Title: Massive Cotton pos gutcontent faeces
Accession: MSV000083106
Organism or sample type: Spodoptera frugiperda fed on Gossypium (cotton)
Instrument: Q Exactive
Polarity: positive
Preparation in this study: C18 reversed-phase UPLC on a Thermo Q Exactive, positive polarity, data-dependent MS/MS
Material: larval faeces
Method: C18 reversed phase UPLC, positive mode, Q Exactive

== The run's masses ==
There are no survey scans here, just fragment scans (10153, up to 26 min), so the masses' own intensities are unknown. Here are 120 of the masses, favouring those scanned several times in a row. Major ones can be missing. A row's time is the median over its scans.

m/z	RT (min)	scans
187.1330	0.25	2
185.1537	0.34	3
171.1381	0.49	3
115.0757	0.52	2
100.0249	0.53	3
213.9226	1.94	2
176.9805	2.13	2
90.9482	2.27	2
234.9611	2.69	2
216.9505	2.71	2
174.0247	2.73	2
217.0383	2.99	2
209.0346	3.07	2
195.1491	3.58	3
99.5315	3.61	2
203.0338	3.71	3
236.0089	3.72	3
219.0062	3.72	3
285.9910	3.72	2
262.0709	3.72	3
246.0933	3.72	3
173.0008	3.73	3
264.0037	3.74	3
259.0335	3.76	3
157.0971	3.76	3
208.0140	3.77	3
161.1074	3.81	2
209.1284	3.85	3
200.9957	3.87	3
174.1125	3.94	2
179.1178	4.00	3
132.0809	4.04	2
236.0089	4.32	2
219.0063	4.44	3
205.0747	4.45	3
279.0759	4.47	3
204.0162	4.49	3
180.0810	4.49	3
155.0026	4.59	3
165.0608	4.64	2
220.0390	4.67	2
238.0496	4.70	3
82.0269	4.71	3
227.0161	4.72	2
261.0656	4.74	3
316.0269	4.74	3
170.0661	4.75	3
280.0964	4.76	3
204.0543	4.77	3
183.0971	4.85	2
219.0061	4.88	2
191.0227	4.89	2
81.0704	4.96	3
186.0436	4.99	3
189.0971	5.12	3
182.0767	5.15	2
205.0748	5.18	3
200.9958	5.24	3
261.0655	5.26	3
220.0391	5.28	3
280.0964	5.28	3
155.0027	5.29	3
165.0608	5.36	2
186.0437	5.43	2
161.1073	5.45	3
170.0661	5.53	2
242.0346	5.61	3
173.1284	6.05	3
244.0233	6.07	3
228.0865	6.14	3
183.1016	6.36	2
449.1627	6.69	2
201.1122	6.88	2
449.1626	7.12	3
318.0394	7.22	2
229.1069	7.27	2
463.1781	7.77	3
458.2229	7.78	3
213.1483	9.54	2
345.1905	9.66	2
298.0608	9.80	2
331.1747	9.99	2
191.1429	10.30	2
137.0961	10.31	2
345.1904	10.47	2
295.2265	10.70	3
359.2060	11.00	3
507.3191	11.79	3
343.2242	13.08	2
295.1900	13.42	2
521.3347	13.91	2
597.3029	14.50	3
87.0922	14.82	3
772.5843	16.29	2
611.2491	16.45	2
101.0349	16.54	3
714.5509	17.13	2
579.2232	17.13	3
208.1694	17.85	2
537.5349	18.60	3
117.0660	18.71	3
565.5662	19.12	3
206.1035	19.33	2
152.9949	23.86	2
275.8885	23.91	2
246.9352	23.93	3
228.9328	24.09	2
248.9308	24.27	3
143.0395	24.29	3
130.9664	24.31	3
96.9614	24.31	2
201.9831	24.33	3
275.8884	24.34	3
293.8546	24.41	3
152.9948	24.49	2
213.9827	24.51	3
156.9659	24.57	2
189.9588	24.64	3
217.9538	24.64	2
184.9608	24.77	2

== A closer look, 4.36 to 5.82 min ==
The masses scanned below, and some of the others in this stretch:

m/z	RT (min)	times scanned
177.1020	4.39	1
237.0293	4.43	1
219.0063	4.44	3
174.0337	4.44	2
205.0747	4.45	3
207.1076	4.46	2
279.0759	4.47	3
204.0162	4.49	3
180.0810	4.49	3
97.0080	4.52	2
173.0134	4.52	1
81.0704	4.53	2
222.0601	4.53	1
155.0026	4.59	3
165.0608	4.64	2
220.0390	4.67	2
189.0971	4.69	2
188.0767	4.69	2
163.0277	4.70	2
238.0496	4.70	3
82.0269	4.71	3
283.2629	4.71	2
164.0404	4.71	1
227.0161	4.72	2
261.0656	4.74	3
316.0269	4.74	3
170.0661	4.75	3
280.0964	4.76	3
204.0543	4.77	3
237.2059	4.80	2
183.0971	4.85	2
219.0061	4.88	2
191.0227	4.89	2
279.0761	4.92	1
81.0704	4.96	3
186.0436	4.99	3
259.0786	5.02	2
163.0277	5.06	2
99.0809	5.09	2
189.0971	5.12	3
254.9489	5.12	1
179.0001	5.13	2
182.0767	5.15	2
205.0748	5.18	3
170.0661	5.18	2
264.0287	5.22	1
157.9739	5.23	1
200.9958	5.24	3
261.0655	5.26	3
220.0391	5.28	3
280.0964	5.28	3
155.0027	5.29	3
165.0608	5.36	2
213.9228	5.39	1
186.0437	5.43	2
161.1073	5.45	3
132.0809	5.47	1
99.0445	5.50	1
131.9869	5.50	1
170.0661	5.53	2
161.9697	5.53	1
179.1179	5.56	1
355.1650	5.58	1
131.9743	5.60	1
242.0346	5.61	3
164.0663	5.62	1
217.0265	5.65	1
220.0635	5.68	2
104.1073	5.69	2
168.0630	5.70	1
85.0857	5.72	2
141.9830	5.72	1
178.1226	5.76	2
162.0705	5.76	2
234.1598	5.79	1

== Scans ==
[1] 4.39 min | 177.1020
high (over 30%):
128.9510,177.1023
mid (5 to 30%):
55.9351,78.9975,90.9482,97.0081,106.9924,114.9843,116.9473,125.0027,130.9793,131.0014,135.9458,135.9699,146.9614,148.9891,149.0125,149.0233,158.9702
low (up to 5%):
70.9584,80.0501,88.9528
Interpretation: Best ion formula, uncertain: C10H13N2O+.

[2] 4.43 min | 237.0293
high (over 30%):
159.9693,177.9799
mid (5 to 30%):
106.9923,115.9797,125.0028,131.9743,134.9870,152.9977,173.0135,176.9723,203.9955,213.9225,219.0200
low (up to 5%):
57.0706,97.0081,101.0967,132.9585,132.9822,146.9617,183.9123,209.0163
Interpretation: Likely iron adduct ion: FeC7H14N2O2Na+. Confidence 0.71.

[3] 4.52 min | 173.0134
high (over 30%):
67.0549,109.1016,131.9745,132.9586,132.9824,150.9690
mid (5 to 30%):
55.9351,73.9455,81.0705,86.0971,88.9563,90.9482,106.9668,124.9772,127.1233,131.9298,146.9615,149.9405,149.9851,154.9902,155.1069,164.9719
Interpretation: Reads as inorganic or metal-containing ion. Confidence 0.80.

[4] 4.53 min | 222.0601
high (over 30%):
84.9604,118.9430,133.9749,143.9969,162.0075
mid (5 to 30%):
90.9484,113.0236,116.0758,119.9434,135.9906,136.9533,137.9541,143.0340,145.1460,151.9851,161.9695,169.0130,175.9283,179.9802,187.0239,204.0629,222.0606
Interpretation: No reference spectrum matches. Formula: undetermined. Precursor loses H2O + NH3 to 187.0239. Small ions: 113.0236 C5H5O3+.

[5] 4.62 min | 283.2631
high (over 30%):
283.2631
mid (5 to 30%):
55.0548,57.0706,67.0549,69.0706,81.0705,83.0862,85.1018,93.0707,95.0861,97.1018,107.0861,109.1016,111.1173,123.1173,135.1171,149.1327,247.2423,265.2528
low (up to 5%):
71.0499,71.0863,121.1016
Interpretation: C18H35O2+; most likely C18H34O2 as [M+H]+. No structure assigned. Confidence 0.79.
Fragment ions: 55.0548 = C4H7+ | 57.0706 = C4H9+ | 67.0549 = C5H7+ | 69.0706 = C5H9+ | 71.0499 = C4H7O+ | 71.0863 = C5H11+ | 81.0705 = C6H9+ | 83.0862 = C6H11+ | 85.1018 = C6H13+ | 93.0707 = C7H9+ | 95.0861 = C7H11+ | 97.1018 = C7H13+ | 107.0861 = C8H11+ | 109.1016 = C8H13+ | 111.1173 = C8H15+ | 121.1016 = C9H13+ | 123.1173 = C9H15+ | 135.1171 = C10H15+ | 149.1327 = C11H17+ | 247.2423 = C18H31+ | 265.2528 = C18H33O+ | 283.2631 = C18H35O2+ (precursor)

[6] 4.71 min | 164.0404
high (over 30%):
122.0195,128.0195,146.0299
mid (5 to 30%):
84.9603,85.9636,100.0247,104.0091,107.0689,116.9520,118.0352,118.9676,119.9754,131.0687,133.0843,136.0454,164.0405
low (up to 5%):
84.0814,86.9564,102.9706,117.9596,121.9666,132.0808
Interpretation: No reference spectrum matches. Formula: undetermined. Precursor loses H2O to 146.0299, 2 H2O to 128.0195, CH2O2 to 118.0352.

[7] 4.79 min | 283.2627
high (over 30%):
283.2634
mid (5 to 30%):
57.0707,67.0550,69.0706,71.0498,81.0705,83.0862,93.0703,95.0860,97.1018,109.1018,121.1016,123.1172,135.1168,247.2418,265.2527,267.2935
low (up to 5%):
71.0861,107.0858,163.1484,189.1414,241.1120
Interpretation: C18H35O2+; most likely C18H34O2 as [M+H]+. No structure assigned. Confidence 0.78.
Fragment ions: 57.0707 = C4H9+ | 67.0550 = C5H7+ | 69.0706 = C5H9+ | 71.0498 = C4H7O+ | 71.0861 = C5H11+ | 81.0705 = C6H9+ | 83.0862 = C6H11+ | 93.0703 = C7H9+ | 95.0860 = C7H11+ | 97.1018 = C7H13+ | 107.0858 = C8H11+ | 109.1018 = C8H13+ | 121.1016 = C9H13+ | 123.1172 = C9H15+ | 135.1168 = C10H15+ | 247.2418 = C18H31+ | 265.2527 = C18H33O+ | 283.2634 = C18H35O2+ (precursor)

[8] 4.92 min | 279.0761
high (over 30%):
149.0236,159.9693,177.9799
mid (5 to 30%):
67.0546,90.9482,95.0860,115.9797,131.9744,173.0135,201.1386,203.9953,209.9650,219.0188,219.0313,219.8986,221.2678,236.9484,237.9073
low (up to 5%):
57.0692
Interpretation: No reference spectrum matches. Formula: undetermined. Small ions: 95.0860 C7H11+, 67.0546 C5H7+.

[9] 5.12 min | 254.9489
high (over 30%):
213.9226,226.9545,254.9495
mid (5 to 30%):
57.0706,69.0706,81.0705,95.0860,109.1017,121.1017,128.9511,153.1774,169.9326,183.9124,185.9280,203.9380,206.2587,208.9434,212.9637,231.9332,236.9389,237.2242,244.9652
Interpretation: Reads as inorganic or metal-containing ion. Confidence 0.80.

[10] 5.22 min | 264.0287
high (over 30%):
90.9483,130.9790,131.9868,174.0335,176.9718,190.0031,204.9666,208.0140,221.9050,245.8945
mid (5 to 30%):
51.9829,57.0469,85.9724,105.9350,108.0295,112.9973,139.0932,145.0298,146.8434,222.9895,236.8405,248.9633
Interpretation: Reads as inorganic or metal-containing ion. Confidence 0.65.

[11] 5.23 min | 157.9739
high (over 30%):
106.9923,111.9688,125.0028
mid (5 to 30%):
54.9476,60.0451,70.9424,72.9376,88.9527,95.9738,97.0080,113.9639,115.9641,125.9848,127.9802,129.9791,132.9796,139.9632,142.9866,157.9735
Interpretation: Reads as inorganic or metal-containing ion. This scan alone may not settle the call. Confidence 0.78.

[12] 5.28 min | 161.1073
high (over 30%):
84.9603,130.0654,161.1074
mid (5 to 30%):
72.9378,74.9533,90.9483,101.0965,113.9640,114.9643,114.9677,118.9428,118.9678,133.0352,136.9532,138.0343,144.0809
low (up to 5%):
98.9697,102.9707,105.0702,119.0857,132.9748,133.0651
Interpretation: C10H13N2+; most likely C10H12N2 as [M+H]+. No structure assigned.

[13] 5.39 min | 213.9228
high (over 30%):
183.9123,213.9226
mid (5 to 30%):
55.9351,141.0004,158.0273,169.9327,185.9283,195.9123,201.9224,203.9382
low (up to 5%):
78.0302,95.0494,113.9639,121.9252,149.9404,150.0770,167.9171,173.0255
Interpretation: Reads as inorganic or metal-containing ion. Confidence 0.80.

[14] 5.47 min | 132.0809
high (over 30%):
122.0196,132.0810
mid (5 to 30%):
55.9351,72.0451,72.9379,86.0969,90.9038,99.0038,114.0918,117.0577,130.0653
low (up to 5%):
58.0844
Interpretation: Ion formula C9H10N+; adduct and structure open.

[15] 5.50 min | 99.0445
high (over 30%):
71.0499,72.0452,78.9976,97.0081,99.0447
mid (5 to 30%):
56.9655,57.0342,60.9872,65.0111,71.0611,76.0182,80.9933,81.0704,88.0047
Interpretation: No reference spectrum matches. Formula: undetermined. Precursor loses CO to 71.0499, C2H2O to 57.0342. Small ions: 71.0499 C4H7O+, 57.0342 C3H5O+.

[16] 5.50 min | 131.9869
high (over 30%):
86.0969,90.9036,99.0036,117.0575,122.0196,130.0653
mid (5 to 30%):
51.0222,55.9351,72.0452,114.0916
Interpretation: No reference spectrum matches. Formula: undetermined.

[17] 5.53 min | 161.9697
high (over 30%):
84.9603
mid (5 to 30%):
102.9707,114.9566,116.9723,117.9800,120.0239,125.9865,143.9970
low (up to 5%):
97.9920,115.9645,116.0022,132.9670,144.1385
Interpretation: Reads as inorganic or metal-containing ion. Confidence 0.80.

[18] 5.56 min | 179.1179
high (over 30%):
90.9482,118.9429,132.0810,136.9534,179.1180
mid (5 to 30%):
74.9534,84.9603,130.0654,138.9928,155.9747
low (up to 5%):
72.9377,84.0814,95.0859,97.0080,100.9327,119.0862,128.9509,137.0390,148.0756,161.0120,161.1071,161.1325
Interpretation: Ion formula C10H15N2O+; adduct and structure open. This scan alone may not settle the call.

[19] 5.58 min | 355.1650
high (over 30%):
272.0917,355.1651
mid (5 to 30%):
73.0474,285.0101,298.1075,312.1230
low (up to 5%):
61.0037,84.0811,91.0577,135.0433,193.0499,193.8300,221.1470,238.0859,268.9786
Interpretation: C20H23N2O4+; most likely C20H22N2O4 as [M+H]+. No structure assigned. Confidence 0.73.
Fragment ions: 193.0499 = C10H9O4+ | 272.0917 = C15H14NO4+ | 298.1075 = C17H16NO4+ | 312.1230 = C18H18NO4+ | 355.1651 = C20H23N2O4+ (precursor)

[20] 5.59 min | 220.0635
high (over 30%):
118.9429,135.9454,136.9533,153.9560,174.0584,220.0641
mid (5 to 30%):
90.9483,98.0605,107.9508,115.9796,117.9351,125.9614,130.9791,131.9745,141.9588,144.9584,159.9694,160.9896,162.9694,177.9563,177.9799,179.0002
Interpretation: Ion formula C8H14NO4S+; adduct and structure open. This scan alone may not settle the call. Much of the strong signal is not assigned to this ion.

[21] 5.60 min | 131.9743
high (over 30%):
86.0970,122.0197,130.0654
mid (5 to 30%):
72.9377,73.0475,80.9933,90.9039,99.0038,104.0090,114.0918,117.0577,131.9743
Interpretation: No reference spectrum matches. Formula: undetermined.

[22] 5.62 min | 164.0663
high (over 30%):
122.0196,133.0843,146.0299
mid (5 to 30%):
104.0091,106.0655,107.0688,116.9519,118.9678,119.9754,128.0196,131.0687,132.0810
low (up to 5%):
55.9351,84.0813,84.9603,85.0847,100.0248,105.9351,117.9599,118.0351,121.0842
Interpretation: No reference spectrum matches. Formula: undetermined. Precursor loses C3H6 to 122.0196.

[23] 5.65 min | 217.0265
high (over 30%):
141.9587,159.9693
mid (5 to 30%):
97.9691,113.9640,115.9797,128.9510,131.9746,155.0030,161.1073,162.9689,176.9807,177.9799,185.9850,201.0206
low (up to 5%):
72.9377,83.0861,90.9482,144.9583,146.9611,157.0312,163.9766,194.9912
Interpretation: Reads as inorganic or metal-containing ion. Confidence 0.80.

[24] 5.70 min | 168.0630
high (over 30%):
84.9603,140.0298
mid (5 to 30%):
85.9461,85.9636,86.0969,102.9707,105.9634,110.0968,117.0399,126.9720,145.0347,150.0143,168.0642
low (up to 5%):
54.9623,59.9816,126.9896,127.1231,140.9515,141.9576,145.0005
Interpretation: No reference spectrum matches. Formula: undetermined.

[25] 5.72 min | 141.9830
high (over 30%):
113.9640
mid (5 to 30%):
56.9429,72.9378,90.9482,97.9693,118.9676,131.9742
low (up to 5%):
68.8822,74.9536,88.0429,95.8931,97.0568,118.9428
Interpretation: Reads as inorganic or metal-containing ion. Confidence 0.80.

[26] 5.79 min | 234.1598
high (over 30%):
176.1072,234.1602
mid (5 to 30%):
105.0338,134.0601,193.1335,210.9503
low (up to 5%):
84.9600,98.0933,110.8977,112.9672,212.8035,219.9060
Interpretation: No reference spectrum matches. Candidate ion formulas, none certain: C13H20N3O+, score 0.64. If right, neutral C13H19N3O, [M+H]+. If C13H20N3O+: peaks explained: 193.1335 C11H17N2O+, 176.1072 C11H14NO+, 134.0601 C8H8NO+, 105.0338 C7H5O+.

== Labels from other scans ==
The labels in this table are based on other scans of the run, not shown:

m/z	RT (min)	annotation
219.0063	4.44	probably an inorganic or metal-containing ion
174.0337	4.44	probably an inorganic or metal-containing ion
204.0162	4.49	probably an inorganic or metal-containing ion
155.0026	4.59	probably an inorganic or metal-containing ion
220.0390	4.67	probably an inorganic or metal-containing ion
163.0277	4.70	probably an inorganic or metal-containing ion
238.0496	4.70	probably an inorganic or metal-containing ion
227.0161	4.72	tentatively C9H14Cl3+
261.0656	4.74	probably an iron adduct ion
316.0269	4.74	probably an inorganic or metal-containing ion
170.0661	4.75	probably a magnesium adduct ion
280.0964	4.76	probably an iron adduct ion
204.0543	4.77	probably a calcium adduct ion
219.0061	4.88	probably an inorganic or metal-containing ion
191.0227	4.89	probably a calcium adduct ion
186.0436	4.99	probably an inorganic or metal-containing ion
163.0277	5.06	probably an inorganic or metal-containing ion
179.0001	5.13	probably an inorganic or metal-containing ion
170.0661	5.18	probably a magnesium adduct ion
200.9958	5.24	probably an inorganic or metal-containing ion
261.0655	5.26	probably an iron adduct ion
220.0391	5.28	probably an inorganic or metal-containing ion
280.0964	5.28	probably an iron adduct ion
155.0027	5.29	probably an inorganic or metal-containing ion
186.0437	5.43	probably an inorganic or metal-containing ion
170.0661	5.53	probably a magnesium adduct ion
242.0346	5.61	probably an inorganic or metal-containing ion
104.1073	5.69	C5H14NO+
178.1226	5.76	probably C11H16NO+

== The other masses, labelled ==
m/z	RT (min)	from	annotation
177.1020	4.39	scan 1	tentatively C10H13N2O+
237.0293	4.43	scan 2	probably an iron adduct ion
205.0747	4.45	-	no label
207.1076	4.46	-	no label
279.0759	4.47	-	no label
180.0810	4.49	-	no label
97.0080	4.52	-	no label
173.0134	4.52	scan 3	probably an inorganic or metal-containing ion
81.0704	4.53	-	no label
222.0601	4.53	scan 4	no label
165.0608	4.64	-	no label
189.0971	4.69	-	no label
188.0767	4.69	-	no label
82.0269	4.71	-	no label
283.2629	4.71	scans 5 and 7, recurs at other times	probably C18H34O2 [M+H]+ (perhaps background, or a peak's tail)
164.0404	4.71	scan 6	no label
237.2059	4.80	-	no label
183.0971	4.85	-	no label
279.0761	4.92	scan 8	no label
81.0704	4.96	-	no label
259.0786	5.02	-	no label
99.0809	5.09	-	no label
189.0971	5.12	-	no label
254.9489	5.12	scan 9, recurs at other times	probably an inorganic or metal-containing ion (perhaps background, or a peak's tail)
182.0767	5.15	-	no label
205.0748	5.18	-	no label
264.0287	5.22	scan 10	probably an inorganic or metal-containing ion
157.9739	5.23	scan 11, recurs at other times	probably an inorganic or metal-containing ion (perhaps background, or a peak's tail)
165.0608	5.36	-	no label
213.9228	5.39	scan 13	probably an inorganic or metal-containing ion
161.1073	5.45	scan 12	probably C10H12N2 [M+H]+
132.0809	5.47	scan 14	probably C9H10N+
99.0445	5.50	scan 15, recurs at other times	no label (perhaps background, or a peak's tail)
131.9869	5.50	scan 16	no label
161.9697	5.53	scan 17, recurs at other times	probably an inorganic or metal-containing ion (perhaps background, or a peak's tail)
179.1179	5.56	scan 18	probably C10H15N2O+
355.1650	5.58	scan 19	probably C20H22N2O4 [M+H]+
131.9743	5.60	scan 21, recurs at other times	no label (perhaps background, or a peak's tail)
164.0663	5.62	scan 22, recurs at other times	no label (perhaps background, or a peak's tail)
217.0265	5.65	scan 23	probably an inorganic or metal-containing ion
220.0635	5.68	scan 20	probably C8H14NO4S+ (the spectrum may be mixed)
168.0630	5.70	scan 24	no label
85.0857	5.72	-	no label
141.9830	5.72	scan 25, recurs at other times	probably an inorganic or metal-containing ion (perhaps background, or a peak's tail)
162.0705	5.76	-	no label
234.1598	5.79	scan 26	no label